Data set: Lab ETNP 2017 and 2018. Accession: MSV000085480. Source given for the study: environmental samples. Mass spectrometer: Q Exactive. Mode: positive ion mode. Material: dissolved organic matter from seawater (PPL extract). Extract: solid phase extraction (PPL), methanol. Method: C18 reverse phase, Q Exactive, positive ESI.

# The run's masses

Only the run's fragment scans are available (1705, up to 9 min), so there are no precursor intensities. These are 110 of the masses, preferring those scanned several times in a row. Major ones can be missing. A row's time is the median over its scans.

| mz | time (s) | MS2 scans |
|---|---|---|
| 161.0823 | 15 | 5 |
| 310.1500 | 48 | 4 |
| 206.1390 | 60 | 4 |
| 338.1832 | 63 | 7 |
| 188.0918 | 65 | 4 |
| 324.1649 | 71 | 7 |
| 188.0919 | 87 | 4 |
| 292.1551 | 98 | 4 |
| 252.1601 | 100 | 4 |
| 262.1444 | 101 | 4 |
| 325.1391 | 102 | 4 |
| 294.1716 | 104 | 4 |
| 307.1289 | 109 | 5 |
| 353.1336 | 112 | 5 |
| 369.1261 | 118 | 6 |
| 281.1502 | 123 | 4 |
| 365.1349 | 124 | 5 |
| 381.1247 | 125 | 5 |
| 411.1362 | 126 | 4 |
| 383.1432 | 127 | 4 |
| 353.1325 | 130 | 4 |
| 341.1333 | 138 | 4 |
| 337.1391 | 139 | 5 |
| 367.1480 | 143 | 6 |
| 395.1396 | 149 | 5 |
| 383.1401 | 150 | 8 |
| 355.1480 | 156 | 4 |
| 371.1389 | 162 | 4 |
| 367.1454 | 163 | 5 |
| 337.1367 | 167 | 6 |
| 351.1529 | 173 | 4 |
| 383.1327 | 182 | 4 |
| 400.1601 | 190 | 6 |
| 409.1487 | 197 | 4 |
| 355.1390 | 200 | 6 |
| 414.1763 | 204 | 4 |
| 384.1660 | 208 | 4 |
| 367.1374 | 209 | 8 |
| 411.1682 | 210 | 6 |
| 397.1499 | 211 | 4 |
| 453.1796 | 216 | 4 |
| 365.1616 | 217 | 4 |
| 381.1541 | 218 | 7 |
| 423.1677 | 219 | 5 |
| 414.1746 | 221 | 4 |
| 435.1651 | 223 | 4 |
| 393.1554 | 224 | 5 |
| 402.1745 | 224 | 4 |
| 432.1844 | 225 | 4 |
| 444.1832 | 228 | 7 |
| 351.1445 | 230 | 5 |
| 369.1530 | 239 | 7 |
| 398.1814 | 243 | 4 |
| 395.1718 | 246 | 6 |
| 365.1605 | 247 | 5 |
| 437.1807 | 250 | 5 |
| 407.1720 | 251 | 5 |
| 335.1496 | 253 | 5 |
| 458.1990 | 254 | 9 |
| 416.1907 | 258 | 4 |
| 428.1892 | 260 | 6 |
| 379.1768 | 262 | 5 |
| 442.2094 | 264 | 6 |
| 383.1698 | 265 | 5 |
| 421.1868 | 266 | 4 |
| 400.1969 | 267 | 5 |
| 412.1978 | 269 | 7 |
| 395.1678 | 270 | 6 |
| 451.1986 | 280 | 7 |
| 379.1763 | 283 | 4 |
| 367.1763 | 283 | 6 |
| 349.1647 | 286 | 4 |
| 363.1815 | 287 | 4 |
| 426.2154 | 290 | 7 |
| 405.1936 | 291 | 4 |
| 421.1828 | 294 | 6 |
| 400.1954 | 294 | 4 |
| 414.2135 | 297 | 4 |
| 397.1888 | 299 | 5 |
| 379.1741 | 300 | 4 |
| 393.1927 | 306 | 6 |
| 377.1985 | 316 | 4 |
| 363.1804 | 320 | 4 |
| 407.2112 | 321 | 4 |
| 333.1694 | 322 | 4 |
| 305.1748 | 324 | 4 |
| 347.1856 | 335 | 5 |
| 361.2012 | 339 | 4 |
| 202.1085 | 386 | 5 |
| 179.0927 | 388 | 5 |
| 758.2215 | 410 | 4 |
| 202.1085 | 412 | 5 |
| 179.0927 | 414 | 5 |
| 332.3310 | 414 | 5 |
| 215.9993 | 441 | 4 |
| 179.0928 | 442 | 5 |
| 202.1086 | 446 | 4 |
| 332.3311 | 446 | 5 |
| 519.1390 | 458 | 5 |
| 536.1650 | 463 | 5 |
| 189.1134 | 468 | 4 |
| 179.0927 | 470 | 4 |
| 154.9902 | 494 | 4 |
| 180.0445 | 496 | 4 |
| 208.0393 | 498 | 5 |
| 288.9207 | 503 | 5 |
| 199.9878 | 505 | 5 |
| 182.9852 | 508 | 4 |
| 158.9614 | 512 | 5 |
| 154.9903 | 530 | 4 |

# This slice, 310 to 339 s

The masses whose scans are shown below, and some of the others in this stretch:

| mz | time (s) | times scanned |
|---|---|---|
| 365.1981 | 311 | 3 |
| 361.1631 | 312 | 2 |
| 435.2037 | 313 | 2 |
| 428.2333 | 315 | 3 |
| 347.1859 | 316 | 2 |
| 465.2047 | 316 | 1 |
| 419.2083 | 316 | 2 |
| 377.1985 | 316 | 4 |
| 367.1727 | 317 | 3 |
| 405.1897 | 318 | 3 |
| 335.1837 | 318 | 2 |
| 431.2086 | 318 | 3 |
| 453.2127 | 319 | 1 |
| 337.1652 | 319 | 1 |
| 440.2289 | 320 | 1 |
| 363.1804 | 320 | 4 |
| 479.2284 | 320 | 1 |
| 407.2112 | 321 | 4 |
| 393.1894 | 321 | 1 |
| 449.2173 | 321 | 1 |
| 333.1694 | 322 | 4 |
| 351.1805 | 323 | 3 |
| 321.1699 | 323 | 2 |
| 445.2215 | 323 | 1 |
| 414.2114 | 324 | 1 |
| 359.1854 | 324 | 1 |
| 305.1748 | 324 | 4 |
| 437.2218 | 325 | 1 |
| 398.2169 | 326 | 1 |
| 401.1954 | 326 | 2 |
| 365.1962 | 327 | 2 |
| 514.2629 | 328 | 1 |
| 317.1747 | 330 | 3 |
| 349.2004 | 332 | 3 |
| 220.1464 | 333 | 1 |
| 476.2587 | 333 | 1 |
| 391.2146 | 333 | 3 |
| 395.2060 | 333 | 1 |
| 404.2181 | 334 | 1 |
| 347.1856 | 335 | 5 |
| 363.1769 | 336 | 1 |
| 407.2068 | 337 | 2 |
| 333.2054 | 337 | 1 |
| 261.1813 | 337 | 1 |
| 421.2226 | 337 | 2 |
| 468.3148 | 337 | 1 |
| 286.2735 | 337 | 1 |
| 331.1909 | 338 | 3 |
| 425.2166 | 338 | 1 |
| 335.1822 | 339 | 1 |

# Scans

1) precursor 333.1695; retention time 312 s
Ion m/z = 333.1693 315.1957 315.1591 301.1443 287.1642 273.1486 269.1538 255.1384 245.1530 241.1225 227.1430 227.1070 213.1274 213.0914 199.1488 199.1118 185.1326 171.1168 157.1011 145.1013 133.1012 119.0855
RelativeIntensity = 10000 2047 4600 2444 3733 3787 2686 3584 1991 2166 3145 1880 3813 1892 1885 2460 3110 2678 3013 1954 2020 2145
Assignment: Ion formula C19H25O5+; adduct and structure open. (p = 1.00)

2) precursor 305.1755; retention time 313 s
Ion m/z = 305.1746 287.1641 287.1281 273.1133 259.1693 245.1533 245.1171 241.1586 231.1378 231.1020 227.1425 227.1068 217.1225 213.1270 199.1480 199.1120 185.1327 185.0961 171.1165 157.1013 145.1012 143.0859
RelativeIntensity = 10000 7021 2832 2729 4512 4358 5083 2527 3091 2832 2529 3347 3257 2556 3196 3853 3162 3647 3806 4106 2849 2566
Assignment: Assigned ions: 287.1641 C18H23O3+, 259.1693 C17H23O2+, 245.1171 C15H17O3+. Ion formula C18H25O4+; adduct and structure open. (p = 1.00)

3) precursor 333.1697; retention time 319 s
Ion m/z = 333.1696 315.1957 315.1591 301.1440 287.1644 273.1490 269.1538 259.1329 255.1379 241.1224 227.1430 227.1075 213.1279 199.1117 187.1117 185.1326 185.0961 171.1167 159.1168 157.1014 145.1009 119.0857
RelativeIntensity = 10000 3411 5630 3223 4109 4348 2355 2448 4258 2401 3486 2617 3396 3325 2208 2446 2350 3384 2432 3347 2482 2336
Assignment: Ion formula C19H25O5+; adduct and structure open. (p = 1.00)

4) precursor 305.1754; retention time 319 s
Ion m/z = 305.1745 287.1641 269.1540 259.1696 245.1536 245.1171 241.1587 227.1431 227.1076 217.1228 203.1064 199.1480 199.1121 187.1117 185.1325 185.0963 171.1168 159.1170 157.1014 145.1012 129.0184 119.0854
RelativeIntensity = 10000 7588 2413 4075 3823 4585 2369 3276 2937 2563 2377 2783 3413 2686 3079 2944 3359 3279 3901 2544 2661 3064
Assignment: Ion formula C18H25O4+; adduct and structure open. (p = 1.00)

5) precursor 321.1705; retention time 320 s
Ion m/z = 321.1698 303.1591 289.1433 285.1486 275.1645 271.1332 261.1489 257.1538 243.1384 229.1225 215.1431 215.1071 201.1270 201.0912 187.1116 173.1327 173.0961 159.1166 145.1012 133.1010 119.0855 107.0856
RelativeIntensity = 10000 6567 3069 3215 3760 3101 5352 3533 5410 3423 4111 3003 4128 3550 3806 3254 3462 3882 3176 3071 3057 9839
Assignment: Ion formula C18H25O5+; adduct and structure open. (p = 1.00)

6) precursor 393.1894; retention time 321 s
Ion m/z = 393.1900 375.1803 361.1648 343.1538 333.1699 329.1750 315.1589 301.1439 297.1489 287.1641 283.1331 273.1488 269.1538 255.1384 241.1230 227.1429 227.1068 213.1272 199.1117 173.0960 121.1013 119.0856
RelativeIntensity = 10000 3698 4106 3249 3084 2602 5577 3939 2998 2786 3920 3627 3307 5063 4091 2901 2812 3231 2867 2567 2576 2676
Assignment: Losses from the precursor: C6H12O6 to 213.1272. Fragment formulas: 361.1648 C20H25O6+, 315.1589 C19H23O4+, 255.1384 C17H19O2+. C21H29O7+; most likely C21H28O7 as [M+H]+. No structure assigned. (p = 0.88)

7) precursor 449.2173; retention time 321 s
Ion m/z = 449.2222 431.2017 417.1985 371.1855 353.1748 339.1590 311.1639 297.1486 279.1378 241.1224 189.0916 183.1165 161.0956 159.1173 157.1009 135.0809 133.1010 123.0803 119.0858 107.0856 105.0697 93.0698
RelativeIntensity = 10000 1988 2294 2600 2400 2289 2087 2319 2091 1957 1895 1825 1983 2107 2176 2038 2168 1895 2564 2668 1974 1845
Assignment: Assigned ions: 371.1855 C22H27O5+, 107.0856 C8H11+. C24H33O8+; most likely C24H32O8 as [M+H]+. No structure assigned. (p = 0.71)

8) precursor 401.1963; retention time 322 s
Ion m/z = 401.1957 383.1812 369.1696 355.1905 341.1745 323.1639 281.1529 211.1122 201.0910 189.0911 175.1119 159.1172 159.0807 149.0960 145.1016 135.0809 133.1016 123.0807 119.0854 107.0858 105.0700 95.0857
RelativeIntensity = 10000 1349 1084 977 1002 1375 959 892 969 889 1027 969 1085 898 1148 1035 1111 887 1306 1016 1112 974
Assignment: Ion formula C23H29O6+; adduct and structure open. (p = 0.99).
Chance of each structure for C23H28O6 [M+H]+: COC(=O)CC1C2(C)C3=C(C)CCC3OC2C2OC(=O)C3(C)C=CC(=O)C1(C)C23 (0.04); COC(=O)C1C=C2CC(=O)CCC2(C)C2=CCC3(C)C(CCC34OCC(=O)O4)C21 (0.04); COC(=O)C1CC2=CC(=O)CCC2(C)C23OC2CC2C(CCC24CCC(=O)O4)C13 (0.04); not listed (0.88)

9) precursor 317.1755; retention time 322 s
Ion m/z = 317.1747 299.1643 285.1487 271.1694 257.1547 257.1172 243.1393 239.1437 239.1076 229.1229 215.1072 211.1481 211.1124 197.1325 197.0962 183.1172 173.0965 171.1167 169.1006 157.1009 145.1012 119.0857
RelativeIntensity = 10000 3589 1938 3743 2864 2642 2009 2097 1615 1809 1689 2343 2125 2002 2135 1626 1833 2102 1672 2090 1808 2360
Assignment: Ion formula C19H25O4+; adduct and structure open. (p = 1.00)

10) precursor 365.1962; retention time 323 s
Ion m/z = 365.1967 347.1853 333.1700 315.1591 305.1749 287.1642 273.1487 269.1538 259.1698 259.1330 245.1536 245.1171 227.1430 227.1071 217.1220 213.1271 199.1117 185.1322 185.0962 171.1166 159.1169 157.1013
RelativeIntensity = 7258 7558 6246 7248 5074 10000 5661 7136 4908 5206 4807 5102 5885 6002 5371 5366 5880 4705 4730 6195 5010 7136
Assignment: Assigned product ions: 347.1853 C20H27O5+, 333.1700 C19H25O5+, 315.1591 C19H23O4+, 287.1642 C18H23O3+, 269.1538 C18H21O2+, 157.1013 C12H13+. Ion formula C20H29O6+; adduct and structure open. (p = 1.00)

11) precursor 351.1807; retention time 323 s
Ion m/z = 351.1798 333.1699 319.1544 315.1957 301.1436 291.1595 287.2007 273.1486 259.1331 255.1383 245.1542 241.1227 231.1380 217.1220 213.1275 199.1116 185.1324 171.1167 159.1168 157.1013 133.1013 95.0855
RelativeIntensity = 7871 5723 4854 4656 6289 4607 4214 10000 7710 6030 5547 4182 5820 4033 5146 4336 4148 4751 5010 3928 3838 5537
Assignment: Ion formula C19H27O6+; adduct and structure open. (p = 1.00)

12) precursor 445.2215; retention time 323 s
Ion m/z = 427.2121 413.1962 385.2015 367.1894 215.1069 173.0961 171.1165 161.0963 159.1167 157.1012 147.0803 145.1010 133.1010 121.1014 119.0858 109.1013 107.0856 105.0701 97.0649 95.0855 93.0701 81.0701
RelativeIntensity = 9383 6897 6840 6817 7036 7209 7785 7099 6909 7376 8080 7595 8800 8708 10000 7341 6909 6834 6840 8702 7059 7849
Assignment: Ion formula C25H33O7+; adduct and structure open. (p = 0.98)

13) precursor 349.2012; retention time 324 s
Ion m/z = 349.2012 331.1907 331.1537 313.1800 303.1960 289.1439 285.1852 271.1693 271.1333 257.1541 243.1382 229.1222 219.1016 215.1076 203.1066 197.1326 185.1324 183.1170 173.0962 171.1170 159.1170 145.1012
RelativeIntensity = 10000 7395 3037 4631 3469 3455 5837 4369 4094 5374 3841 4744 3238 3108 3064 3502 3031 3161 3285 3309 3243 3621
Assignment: Ion formula C20H29O5+; adduct and structure open. (p = 1.00)

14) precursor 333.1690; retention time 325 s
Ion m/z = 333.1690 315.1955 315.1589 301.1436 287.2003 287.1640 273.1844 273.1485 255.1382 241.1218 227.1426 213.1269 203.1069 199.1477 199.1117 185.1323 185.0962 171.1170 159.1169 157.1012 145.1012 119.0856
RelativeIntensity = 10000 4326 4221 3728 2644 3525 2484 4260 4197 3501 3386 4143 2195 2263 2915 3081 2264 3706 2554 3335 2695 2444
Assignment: Losses from the precursor: H2O to 315.1589, CH4O to 301.1436, C2H4O2 to 273.1485, C6H10O5 to 171.1170. Ion formula C19H25O5+; adduct and structure open. (p = 1.00)

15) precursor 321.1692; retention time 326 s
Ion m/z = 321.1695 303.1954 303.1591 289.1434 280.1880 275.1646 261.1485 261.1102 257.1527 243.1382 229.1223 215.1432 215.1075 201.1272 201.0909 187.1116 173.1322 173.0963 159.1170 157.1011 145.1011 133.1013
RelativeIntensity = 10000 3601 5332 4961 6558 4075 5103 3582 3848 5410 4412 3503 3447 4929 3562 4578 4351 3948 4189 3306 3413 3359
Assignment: Losses from the precursor: H2O to 303.1591, CH4O to 289.1434, C2H4O2 to 261.1485, C6H10O5 to 159.1170. C18H25O5+; most likely C18H24O5 as [M+H]+. No structure assigned. (p = 0.86)

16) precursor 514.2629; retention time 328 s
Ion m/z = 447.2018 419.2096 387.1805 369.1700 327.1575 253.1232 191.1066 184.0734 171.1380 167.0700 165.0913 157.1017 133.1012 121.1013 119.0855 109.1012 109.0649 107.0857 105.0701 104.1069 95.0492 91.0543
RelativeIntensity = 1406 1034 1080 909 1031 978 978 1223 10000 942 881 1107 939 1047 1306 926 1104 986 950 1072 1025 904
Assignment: Small ions: 171.1380 C10H19O2+, 157.1017 C12H13+, 119.0855 C9H11+, 109.0649 C7H9O+, 104.1069 C5H14NO+. Tentative formulas, best first: C25H40NO10+ 0.13. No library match.

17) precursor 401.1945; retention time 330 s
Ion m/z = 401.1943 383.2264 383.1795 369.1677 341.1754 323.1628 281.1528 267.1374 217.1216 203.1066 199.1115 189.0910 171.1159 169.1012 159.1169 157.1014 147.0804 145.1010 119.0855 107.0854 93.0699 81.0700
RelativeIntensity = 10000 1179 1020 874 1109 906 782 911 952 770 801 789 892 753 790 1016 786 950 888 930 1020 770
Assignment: Losses from the precursor: CH4O to 369.1677. Ion formula C23H29O6+; adduct and structure open. A better scan would help confirm this. (p = 0.92)

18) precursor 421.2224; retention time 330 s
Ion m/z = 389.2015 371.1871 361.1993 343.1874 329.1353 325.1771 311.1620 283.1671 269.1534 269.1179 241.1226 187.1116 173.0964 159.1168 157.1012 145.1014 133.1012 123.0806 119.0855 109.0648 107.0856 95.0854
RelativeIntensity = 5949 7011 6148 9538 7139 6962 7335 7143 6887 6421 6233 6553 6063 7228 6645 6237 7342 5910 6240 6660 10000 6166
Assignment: Peaks explained: 133.1012 C10H13+, 107.0856 C8H11+. C23H33O7+; most likely C23H32O7 as [M+H]+. No structure assigned. (p = 0.82)

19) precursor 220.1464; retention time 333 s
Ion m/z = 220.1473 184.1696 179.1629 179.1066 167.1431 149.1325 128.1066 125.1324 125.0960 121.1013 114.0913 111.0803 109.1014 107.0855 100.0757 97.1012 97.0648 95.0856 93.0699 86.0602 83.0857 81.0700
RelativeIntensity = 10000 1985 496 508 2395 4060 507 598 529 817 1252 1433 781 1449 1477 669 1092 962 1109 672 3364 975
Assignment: Losses from the precursor: HCl to 184.1696. Ion formula probably C11H23ClNO+. (p = 0.78)

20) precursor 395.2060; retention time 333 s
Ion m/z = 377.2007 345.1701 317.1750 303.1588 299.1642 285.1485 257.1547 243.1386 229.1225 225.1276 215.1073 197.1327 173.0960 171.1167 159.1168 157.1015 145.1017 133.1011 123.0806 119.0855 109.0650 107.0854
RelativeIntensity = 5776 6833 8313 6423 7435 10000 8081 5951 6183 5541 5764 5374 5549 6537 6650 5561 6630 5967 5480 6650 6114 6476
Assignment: Assigned ions: 317.1750 C19H25O4+, 285.1485 C18H21O3+, 257.1547 C17H21O2+. Ion formula C21H31O7+; adduct and structure open. (p = 0.96)

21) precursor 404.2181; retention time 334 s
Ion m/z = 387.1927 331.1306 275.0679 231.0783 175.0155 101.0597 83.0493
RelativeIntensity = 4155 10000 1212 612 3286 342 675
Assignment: Likely metal adduct ion. (p = 0.57)

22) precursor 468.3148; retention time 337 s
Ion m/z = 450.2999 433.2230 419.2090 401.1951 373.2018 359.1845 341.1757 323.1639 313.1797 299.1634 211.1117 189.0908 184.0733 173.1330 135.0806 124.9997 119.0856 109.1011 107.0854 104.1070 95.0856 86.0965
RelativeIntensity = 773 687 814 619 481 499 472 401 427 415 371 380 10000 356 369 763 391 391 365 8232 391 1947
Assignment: Tentative formulas, best first: C26H46NO4S+ 0.54. Top candidate: [M+H]+ of C26H45NO4S. Assuming C26H46NO4S+: assigned product ions: 104.1070 C5H14NO+, 86.0965 C5H12N+. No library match.

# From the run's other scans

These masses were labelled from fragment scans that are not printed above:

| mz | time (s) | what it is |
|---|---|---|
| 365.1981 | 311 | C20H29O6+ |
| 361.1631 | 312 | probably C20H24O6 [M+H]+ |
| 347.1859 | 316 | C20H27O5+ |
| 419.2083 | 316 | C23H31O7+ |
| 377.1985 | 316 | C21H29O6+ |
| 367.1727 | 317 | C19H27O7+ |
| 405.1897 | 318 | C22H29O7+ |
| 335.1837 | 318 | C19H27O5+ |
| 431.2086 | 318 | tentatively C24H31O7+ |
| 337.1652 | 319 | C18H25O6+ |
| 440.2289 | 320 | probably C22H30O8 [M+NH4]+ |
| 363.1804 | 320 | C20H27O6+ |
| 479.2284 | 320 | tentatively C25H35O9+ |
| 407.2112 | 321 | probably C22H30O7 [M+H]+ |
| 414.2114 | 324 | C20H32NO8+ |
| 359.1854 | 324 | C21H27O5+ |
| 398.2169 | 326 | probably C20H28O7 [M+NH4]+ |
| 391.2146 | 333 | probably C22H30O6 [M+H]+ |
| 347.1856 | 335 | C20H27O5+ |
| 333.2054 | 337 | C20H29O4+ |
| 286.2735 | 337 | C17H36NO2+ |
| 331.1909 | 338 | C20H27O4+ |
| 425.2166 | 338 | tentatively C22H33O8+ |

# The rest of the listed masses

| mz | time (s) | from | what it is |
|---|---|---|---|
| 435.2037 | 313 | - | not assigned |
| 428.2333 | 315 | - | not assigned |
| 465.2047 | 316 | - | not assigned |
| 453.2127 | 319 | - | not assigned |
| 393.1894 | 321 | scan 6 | probably C21H28O7 [M+H]+ |
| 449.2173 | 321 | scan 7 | probably C24H32O8 [M+H]+ |
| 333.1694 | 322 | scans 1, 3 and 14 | C19H25O5+ |
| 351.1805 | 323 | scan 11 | C19H27O6+ |
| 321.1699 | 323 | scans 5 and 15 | probably C18H24O5 [M+H]+ |
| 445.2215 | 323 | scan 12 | C25H33O7+ |
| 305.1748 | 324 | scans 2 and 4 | C18H25O4+ |
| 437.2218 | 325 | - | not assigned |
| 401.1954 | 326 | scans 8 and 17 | C23H29O6+ |
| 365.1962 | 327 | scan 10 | C20H29O6+ |
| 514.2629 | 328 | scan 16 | not assigned |
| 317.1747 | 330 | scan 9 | C19H25O4+ |
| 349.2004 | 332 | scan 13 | C20H29O5+ |
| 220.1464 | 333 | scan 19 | tentatively C11H23ClNO+ |
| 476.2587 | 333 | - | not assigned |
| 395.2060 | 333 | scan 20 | C21H31O7+ |
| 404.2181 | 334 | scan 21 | probably a metal adduct ion |
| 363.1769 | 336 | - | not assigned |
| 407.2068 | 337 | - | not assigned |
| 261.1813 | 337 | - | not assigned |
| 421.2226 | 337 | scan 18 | probably C23H32O7 [M+H]+ |
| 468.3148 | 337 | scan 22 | not assigned |
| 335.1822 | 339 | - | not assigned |